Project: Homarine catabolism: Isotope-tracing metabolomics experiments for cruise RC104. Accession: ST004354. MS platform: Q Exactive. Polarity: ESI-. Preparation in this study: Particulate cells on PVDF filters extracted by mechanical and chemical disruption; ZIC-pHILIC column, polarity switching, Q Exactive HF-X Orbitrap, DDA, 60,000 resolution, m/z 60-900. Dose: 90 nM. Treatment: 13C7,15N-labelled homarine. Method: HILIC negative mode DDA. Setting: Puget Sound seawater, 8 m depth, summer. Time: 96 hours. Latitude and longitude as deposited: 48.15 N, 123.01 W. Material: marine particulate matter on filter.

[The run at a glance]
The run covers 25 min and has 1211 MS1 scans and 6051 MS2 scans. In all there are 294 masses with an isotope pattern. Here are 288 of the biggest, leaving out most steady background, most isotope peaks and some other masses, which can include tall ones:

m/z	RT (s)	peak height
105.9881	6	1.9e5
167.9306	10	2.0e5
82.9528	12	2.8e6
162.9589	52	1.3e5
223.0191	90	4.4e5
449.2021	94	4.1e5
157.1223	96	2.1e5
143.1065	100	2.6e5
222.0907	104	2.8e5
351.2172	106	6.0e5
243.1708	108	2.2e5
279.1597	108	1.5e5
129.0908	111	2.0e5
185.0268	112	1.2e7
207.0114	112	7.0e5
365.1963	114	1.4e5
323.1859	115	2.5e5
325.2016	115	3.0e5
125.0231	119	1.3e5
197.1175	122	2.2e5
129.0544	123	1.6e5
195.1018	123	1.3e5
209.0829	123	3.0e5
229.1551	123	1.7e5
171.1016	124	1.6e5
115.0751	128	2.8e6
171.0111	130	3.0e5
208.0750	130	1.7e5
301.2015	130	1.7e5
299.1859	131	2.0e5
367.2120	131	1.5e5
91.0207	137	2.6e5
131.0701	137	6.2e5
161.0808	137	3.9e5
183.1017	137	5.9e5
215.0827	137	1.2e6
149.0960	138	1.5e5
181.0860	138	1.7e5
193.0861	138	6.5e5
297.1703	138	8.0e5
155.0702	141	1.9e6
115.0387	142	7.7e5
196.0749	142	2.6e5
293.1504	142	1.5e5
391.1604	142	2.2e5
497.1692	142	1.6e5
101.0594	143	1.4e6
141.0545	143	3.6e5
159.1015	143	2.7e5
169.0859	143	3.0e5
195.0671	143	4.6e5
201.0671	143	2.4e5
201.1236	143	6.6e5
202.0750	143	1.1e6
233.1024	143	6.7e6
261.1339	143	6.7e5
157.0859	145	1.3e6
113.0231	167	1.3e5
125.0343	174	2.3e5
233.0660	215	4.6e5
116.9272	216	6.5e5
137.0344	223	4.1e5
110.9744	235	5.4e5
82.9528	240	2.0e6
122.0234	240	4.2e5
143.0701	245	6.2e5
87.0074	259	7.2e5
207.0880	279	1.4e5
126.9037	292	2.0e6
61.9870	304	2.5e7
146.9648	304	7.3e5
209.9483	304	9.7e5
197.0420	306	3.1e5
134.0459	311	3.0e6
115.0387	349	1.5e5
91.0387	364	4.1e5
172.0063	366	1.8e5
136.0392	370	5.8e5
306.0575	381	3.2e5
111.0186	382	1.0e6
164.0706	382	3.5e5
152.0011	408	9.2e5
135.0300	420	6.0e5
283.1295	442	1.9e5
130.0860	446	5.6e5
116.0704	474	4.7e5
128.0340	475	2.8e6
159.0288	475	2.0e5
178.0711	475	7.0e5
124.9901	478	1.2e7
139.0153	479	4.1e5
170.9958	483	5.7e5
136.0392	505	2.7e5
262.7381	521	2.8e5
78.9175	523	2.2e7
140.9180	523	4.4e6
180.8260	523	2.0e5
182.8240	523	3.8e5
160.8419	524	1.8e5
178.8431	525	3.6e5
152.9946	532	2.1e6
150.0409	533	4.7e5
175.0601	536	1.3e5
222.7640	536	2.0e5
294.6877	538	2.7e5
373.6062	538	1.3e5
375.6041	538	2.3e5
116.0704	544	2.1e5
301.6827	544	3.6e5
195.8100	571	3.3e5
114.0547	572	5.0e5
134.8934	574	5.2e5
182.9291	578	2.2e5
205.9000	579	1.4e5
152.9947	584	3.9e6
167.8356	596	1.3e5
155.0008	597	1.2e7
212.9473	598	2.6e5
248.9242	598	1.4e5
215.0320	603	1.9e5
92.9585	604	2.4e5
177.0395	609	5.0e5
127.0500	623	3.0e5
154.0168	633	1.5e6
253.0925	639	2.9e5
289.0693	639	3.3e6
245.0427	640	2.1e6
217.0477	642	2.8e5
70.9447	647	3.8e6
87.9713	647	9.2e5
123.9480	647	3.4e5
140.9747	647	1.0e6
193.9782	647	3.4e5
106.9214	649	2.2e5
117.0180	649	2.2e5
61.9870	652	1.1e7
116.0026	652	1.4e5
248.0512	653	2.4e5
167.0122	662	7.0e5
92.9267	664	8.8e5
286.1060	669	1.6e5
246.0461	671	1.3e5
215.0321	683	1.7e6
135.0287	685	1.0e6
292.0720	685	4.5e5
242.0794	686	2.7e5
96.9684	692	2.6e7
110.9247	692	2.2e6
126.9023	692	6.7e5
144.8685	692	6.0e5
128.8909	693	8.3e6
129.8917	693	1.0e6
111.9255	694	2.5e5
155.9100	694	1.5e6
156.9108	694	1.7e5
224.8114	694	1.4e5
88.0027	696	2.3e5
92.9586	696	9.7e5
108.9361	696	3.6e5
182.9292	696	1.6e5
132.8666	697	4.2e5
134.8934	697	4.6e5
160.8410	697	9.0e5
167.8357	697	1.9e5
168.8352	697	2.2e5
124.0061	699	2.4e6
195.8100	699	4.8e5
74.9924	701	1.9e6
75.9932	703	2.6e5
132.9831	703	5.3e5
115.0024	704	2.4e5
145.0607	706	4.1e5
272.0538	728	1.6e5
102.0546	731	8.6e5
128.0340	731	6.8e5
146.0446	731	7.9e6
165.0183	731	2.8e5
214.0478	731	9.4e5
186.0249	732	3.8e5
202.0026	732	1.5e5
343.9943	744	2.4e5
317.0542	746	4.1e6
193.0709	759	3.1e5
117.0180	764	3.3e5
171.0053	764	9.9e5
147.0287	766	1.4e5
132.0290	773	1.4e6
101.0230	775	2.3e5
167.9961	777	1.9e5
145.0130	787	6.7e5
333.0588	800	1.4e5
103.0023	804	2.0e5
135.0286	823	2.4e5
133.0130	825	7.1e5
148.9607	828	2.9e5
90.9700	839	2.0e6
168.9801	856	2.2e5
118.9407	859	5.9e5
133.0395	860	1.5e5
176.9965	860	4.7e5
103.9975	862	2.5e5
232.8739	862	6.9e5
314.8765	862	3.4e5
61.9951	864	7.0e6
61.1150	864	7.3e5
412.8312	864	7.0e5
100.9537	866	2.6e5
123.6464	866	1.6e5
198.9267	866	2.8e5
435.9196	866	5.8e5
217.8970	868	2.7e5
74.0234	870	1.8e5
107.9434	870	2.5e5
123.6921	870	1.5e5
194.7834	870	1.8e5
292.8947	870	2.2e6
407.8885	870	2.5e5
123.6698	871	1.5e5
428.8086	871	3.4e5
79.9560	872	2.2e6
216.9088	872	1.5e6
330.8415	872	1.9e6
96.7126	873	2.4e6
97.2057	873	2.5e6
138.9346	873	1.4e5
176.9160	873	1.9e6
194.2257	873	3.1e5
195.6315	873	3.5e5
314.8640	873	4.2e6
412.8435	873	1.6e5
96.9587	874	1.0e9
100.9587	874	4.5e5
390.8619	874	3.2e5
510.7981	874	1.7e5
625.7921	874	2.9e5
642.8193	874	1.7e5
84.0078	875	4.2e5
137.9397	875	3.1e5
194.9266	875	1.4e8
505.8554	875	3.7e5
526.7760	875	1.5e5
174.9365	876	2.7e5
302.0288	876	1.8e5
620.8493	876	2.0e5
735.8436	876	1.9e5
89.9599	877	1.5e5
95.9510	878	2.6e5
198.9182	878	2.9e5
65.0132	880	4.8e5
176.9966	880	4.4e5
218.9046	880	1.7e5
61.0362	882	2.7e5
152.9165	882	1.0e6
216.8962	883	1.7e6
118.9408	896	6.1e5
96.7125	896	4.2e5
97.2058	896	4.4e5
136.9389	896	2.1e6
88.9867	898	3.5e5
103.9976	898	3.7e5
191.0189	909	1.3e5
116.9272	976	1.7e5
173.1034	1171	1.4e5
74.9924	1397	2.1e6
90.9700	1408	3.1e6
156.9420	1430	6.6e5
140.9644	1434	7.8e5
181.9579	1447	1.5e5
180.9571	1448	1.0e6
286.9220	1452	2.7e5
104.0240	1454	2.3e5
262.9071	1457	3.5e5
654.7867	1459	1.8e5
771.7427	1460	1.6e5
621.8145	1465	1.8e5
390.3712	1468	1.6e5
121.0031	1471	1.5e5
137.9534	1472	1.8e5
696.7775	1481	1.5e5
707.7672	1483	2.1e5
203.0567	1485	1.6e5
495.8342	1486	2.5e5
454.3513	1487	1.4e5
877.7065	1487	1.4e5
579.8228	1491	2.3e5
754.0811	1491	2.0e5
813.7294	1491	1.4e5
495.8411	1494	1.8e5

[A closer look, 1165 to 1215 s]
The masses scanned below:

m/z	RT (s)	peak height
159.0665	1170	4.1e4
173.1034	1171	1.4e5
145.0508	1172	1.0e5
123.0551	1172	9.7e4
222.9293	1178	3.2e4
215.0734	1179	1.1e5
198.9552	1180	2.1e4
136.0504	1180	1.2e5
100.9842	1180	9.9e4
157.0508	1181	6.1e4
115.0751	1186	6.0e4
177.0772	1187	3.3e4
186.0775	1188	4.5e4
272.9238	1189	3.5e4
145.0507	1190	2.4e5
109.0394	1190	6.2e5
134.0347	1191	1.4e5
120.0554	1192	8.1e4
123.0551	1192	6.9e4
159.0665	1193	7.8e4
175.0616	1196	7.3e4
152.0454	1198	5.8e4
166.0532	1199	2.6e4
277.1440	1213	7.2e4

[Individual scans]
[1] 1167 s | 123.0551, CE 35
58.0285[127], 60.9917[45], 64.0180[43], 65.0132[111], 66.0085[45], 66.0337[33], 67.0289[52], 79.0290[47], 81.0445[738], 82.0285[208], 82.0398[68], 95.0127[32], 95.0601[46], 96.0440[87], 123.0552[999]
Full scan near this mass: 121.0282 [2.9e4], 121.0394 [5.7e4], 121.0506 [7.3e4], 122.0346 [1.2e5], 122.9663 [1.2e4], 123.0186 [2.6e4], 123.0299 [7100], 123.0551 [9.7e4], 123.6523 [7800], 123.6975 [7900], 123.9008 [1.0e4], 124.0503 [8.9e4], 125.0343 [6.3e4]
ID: Mass differences fit HCN to 96.0440, C2H2O to 81.0445. By mass alone: 95.0601 C5H7N2-, 82.0398 C3H4N3-, 82.0285 C4H4NO-, 81.0445 C4H5N2-, 79.0290 C4H3N2-, 67.0289 C3H3N2-, 64.0180 C4H2N-.

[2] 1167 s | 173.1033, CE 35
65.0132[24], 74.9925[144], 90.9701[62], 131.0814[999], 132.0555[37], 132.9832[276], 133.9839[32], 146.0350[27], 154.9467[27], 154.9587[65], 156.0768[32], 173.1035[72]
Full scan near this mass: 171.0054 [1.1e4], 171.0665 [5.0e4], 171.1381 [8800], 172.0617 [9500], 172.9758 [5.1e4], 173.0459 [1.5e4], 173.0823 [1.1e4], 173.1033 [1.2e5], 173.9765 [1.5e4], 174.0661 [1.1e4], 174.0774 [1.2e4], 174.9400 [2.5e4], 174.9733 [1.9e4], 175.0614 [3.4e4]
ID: Likely formula C6H14N4O2 ([M-H]-, ion C6H13N4O2-). A better scan would help confirm this. Estimated probability 0.71.
Chance of each structure for C6H14N4O2 [M-H]-: Arginine, NC(N)=NCCCC(N)C(=O)O 0.14; other 0.86
Annotated peaks: m/z 131.0814 C5H11N2O2- loss of CH2N2; m/z 173.1035 C6H13N4O2- (precursor)

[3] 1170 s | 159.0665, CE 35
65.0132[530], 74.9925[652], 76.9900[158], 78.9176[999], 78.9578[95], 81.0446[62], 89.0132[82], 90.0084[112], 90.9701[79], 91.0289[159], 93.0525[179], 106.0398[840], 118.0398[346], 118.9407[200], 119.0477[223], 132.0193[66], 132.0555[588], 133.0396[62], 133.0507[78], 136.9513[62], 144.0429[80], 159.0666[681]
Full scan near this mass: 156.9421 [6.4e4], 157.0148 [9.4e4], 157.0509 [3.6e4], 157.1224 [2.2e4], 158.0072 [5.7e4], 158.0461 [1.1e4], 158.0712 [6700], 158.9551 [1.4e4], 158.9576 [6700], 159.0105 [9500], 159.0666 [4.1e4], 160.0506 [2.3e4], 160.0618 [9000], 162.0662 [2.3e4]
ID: Best ion formula, uncertain: C8H7N4-. The call may need more than this one scan. Estimated probability 0.80.
Annotated peaks: m/z 65.0132 C3HN2- loss of C5H6N2; m/z 81.0446 C4H5N2- loss of C4H2N2; m/z 90.0084 C4N3- loss of C4H7N; m/z 91.0289 C5H3N2- loss of C3H4N2; m/z 106.0398 C5H4N3- loss of C3H3N; m/z 118.0398 C6H4N3- loss of C2H3N; m/z 119.0477 C6H5N3-•; m/z 132.0555 C7H6N3- loss of HCN; m/z 133.0507 C6H5N4- loss of C2H2; m/z 159.0666 C8H7N4- (precursor)

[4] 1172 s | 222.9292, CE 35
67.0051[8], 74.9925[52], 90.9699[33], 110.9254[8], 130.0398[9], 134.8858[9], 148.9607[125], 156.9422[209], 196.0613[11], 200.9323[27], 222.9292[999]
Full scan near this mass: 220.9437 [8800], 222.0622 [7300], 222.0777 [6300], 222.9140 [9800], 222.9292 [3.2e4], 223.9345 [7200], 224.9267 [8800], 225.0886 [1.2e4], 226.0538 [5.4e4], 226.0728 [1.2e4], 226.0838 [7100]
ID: Reads as inorganic or metal-containing ion. Estimated probability 0.80.

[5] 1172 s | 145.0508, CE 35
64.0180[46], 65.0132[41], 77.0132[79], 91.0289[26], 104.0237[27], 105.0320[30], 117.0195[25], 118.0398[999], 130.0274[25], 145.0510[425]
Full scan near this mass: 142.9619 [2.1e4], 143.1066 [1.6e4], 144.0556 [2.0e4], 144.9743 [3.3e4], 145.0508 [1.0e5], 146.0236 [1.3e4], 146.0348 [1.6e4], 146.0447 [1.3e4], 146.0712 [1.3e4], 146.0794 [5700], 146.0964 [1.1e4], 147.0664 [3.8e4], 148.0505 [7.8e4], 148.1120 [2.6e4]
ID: Likely formula C7H6N4 ([M-H]-, ion C7H5N4-). Estimated probability 0.81.
Annotated peaks: m/z 64.0180 C4H2N- loss of C3H3N3; m/z 65.0132 C3HN2- loss of C4H4N2; m/z 77.0132 C4HN2- loss of C3H4N2; m/z 118.0398 C6H4N3- loss of HCN; m/z 145.0510 C7H5N4- (precursor)

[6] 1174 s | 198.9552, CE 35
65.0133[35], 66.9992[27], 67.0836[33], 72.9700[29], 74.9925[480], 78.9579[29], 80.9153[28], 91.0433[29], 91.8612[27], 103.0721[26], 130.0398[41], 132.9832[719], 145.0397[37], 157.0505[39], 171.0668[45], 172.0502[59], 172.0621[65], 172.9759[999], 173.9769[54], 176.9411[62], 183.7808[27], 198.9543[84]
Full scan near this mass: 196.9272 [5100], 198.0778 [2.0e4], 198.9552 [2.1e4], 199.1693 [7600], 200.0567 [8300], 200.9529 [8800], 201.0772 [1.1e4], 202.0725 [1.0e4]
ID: Reads as inorganic or metal-containing ion. Estimated probability 0.80.

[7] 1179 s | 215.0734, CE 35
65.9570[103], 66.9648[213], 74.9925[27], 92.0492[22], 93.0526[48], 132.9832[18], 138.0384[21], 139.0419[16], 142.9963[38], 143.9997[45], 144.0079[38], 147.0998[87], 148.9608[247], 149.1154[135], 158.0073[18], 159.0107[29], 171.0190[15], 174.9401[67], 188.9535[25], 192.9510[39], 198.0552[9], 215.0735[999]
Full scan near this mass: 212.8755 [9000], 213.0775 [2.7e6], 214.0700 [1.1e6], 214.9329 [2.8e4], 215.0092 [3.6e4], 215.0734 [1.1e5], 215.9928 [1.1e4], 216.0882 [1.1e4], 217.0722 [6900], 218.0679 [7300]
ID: No annotation.

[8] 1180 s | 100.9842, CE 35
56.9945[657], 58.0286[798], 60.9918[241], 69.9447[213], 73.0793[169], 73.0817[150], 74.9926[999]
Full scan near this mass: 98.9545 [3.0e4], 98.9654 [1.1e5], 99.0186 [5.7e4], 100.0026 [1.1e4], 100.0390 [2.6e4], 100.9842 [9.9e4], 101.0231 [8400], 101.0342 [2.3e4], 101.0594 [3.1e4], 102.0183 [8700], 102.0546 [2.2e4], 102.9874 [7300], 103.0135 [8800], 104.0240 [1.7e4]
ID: Mass differences fit CO2 to 56.9945.

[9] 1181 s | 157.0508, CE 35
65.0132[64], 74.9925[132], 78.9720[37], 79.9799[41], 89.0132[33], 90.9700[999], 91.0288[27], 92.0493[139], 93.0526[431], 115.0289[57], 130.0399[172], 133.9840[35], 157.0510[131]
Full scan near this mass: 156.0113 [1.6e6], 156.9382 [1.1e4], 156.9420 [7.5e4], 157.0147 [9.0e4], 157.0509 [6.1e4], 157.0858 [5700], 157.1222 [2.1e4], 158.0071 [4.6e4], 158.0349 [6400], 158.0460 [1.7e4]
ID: Best ion formula, uncertain: C7H9O4-. This ion alone may not settle the call. Much of the strong signal is not assigned to this ion. The spectrum may be mixed.

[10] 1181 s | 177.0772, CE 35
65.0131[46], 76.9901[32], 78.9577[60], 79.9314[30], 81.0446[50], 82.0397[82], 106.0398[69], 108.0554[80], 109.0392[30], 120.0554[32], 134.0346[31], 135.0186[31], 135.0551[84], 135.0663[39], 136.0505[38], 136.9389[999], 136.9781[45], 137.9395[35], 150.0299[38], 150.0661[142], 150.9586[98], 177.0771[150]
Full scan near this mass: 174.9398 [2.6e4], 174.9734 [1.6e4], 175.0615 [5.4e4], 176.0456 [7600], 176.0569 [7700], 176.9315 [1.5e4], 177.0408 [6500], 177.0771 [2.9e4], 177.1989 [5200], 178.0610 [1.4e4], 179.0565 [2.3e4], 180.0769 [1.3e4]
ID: Mass differences fit HCN to 150.0661. By mass alone: 106.0398 C5H4N3-, 82.0397 C3H4N3-.

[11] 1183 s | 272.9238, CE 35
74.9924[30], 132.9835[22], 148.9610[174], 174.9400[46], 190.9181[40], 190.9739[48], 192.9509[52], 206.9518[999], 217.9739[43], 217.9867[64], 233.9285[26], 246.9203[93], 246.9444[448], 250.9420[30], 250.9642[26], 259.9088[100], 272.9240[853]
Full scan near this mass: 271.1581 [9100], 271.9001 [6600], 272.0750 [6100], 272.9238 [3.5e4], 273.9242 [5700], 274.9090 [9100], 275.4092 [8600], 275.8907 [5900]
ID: Reads as inorganic or metal-containing ion. Estimated probability 0.80.

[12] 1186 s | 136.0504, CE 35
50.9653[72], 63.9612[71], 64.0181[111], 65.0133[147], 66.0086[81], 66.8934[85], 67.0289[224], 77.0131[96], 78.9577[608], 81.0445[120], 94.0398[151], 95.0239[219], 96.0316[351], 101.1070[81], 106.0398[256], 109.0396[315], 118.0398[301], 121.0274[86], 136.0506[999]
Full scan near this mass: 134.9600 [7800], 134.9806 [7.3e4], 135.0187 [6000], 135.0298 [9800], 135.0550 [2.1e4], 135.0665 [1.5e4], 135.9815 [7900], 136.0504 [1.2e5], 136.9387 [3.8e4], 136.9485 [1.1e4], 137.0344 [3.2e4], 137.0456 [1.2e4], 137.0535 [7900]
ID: Mass differences fit H2O to 118.0398, HCN to 109.0396, CH2O to 106.0398, C2H2O to 94.0398. By mass alone: 109.0396 C5H5N2O-, 95.0239 C4H3N2O-, 94.0398 C4H4N3-, 81.0445 C4H5N2-, 67.0289 C3H3N2-, 64.0181 C4H2N-.

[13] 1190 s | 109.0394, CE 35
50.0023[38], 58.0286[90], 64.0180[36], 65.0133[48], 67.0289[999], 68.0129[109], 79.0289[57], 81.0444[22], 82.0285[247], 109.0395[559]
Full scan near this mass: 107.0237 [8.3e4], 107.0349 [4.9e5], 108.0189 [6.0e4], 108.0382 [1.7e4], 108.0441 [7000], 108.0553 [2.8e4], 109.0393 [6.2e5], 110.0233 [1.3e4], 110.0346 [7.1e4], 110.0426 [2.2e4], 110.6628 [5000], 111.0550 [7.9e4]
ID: Mass differences fit HCN to 82.0285, C2H2O to 67.0289. By mass alone: 82.0285 C4H4NO-, 79.0289 C4H3N2-, 68.0129 C3H2NO-, 67.0289 C3H3N2-.

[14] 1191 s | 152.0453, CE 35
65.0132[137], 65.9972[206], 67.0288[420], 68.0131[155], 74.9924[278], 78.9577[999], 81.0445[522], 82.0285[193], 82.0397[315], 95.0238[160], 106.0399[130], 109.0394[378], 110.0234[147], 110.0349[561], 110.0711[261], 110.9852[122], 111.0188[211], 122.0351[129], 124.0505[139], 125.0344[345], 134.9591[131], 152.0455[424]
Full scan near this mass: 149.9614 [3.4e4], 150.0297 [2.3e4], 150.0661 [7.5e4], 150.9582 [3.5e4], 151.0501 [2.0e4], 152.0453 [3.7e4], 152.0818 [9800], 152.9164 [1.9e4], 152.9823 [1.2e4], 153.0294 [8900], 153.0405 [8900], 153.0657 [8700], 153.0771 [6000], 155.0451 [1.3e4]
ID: Best ion formula, uncertain: C6H6N3O2-. A better scan would help confirm this. Estimated probability 0.72.
Annotated peaks: m/z 65.0132 C3HN2- loss of C3H5NO2; m/z 65.9972 C3NO- loss of C3H6N2O; m/z 67.0288 C3H3N2- loss of C3H3NO2; m/z 68.0131 C3H2NO- loss of C3H4N2O; m/z 81.0445 C4H5N2- loss of C2HNO2; m/z 82.0285 C4H4NO- loss of C2H2N2O; m/z 82.0397 C3H4N3- loss of C3H2O2; m/z 95.0238 C4H3N2O- loss of C2H3NO; m/z 106.0399 C5H4N3- loss of CH2O2; m/z 109.0394 C5H5N2O- loss of HNCO; m/z 110.0234 C5H4NO2- loss of CH2N2; m/z 110.0349 C4H4N3O- loss of C2H2O; m/z 111.0188 C4H3N2O2- loss of C2H3N; m/z 122.0351 C5H4N3O- loss of CH2O; m/z 124.0505 C5H6N3O- loss of CO; m/z 125.0344 C5H5N2O2- loss of HCN; m/z 152.0455 C6H6N3O2- (precursor)

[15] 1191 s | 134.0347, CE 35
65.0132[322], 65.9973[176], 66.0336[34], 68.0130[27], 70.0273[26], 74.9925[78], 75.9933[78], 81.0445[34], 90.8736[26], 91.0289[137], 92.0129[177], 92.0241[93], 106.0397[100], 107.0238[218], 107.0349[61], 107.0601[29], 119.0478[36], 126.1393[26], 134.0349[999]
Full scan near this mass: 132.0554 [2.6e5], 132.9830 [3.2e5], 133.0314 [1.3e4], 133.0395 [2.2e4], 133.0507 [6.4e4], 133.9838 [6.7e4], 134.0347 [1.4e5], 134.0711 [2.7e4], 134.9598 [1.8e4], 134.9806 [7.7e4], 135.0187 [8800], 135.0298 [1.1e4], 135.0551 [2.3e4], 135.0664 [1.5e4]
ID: Mass differences fit HCN to 107.0238, CO to 106.0397, C2H2O to 92.0241, HNCO to 91.0289. By mass alone: 106.0397 C5H4N3-, 92.0241 C4H2N3-, 91.0289 C5H3N2-, 66.0336 C4H4N-.

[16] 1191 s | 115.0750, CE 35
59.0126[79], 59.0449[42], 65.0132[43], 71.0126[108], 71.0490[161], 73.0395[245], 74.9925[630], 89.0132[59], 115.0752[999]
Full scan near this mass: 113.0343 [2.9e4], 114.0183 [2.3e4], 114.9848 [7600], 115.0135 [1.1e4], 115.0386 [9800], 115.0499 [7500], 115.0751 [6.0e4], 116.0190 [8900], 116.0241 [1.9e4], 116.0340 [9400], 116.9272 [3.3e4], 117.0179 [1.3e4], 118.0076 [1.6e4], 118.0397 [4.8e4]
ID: Mass differences fit C4H8 to 59.0126. By mass alone: 73.0395 C2H5N2O-, 71.0126 C3H3O2-, 59.0126 C2H3O2-.

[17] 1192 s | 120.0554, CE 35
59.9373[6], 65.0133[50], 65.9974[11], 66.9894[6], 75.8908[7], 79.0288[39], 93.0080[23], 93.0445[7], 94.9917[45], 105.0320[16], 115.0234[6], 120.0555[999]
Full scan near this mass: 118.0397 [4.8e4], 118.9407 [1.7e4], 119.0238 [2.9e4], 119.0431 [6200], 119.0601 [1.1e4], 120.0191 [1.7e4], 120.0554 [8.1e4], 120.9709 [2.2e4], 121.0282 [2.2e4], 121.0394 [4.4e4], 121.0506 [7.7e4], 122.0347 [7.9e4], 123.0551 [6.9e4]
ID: Mass differences fit HCN to 93.0445. By mass alone: 93.0445 C5H5N2-, 79.0288 C4H3N2-.

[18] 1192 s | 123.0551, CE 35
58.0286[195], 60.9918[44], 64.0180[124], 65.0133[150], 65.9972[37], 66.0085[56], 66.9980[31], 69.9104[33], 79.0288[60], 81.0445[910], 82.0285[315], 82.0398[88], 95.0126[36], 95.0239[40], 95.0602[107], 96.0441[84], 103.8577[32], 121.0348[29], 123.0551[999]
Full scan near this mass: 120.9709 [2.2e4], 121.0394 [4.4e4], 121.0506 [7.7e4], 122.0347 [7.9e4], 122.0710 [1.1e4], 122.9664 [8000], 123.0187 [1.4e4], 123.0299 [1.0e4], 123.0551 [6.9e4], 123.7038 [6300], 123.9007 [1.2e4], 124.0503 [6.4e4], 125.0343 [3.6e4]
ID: Mass differences fit CO to 95.0602, C2H2O to 81.0445. By mass alone: 95.0602 C5H7N2-, 82.0398 C3H4N3-, 82.0285 C4H4NO-, 81.0445 C4H5N2-, 79.0288 C4H3N2-, 64.0180 C4H2N-.

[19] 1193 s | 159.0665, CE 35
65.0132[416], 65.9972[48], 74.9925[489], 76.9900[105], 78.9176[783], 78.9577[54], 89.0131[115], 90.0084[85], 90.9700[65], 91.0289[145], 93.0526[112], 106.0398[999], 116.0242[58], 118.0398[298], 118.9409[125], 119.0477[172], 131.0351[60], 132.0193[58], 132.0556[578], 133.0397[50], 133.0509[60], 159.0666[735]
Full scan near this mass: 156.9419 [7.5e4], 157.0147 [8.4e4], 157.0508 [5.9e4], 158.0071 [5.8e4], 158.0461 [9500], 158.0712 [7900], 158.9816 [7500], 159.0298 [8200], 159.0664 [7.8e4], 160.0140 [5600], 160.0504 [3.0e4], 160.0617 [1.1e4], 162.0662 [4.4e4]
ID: Best ion formula, uncertain: C8H7N4-. The call may need more than this one scan. Estimated probability 0.80.
Annotated peaks: m/z 65.0132 C3HN2- loss of C5H6N2; m/z 90.0084 C4N3- loss of C4H7N; m/z 91.0289 C5H3N2- loss of C3H4N2; m/z 106.0398 C5H4N3- loss of C3H3N; m/z 118.0398 C6H4N3- loss of C2H3N; m/z 119.0477 C6H5N3-•; m/z 132.0556 C7H6N3- loss of HCN; m/z 133.0509 C6H5N4- loss of C2H2; m/z 159.0666 C8H7N4- (precursor)

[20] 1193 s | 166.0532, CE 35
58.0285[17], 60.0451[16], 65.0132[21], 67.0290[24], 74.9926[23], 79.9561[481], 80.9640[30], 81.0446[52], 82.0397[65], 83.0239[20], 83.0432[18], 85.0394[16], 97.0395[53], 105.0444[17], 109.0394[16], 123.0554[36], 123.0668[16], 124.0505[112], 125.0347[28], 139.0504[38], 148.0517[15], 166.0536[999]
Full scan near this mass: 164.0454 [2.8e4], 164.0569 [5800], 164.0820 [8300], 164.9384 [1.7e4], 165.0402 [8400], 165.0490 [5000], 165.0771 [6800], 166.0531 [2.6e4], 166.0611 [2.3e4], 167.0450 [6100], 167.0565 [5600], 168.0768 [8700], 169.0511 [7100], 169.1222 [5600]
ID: Not annotated.

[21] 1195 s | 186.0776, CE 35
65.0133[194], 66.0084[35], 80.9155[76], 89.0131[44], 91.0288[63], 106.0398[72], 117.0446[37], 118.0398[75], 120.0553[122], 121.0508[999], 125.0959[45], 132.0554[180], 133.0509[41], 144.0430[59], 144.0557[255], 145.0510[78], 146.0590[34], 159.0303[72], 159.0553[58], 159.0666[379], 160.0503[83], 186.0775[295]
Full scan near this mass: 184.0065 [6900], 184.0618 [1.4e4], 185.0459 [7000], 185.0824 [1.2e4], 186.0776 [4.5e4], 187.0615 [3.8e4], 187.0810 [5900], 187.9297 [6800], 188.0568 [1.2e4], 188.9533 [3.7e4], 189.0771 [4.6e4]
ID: Likely formula C9H9N5 ([M-H]-, ion C9H8N5-). A better scan would help confirm this. Estimated probability 0.88.
Annotated peaks: m/z 65.0133 C3HN2-; m/z 91.0288 C5H3N2- loss of C4H5N3; m/z 106.0398 C5H4N3- loss of C4H4N2; m/z 118.0398 C6H4N3- loss of C3H4N2; m/z 120.0553 C6H6N3- loss of C3H2N2; m/z 121.0508 C5H5N4- loss of C4H3N; m/z 132.0554 C7H6N3- loss of C2H2N2; m/z 133.0509 C6H5N4- loss of C3H3N; m/z 144.0557 C8H6N3- loss of CH2N2; m/z 145.0510 C7H5N4- loss of C2H3N; m/z 159.0666 C8H7N4- loss of HCN; m/z 186.0775 C9H8N5- (precursor)

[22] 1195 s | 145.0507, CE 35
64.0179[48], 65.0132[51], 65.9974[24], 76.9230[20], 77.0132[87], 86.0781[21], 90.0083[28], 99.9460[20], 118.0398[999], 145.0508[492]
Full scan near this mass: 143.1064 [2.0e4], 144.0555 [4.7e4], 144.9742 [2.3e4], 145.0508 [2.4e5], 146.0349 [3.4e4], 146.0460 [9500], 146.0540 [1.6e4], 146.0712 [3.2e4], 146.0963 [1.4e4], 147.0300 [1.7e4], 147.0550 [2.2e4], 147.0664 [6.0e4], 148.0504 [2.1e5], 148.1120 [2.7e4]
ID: Likely formula C7H6N4 ([M-H]-, ion C7H5N4-). Estimated probability 0.80.
Annotated peaks: m/z 64.0179 C4H2N- loss of C3H3N3; m/z 65.0132 C3HN2- loss of C4H4N2; m/z 77.0132 C4HN2- loss of C3H4N2; m/z 118.0398 C6H4N3- loss of HCN; m/z 145.0508 C7H5N4- (precursor)

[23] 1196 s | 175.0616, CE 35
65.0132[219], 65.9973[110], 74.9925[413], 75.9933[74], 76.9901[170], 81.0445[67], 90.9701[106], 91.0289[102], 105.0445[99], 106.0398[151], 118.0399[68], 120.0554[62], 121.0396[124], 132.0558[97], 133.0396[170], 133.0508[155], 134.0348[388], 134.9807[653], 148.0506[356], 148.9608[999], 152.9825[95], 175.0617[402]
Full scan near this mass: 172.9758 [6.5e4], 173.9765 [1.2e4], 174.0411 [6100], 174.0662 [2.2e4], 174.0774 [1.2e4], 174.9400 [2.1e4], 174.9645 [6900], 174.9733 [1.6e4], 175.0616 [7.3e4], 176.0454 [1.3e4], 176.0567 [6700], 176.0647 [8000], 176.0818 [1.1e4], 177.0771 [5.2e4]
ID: Best ion formula, uncertain: C7H11O5-. Much of the strong signal is not assigned to this ion.

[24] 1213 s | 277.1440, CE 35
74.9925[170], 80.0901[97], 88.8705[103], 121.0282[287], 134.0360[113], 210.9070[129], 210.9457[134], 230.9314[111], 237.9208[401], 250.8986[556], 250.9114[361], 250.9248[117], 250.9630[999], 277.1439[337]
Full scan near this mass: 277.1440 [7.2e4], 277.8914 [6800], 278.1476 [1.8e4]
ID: Likely formula C16H22O4 ([M-H]-, ion C16H21O4-). Much of the strong signal is not assigned to this ion.

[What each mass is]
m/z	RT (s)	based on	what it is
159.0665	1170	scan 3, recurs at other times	tentatively C8H7N4- (perhaps background, or a peak's tail)
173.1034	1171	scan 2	probably C6H14N4O2 [M-H]-
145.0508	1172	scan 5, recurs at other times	probably C7H6N4 [M-H]- (perhaps background, or a peak's tail)
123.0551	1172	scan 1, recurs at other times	unassigned (perhaps background, or a peak's tail)
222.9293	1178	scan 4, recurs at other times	probably an inorganic or metal-containing ion (perhaps background, or a peak's tail)
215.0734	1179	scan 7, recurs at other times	unassigned (perhaps background, or a peak's tail)
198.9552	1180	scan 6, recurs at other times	probably an inorganic or metal-containing ion (perhaps background, or a peak's tail)
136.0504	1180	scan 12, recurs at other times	unassigned (perhaps background, or a peak's tail)
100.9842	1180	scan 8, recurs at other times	unassigned (perhaps background, or a peak's tail)
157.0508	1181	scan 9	tentatively C7H9O4- (the spectrum may be mixed)
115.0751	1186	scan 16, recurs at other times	unassigned (perhaps background, or a peak's tail)
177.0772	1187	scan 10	unassigned
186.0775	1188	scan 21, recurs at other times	probably C9H9N5 [M-H]- (perhaps background, or a peak's tail)
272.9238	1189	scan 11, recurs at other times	probably an inorganic or metal-containing ion (perhaps background, or a peak's tail)
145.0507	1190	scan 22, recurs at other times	probably C7H6N4 [M-H]- (perhaps background, or a peak's tail)
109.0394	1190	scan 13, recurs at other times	unassigned (perhaps background, or a peak's tail)
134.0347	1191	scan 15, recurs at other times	unassigned (perhaps background, or a peak's tail)
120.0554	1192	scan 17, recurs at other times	unassigned (perhaps background, or a peak's tail)
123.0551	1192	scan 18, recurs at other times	unassigned (perhaps background, or a peak's tail)
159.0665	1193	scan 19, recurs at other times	tentatively C8H7N4- (perhaps background, or a peak's tail)
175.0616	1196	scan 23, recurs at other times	tentatively C7H11O5- (the spectrum may be mixed) (perhaps background, or a peak's tail)
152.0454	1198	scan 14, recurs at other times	tentatively C6H6N3O2- (perhaps background, or a peak's tail)
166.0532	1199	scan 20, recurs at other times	unassigned (perhaps background, or a peak's tail)
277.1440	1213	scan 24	probably C16H22O4 [M-H]- (the spectrum may be mixed)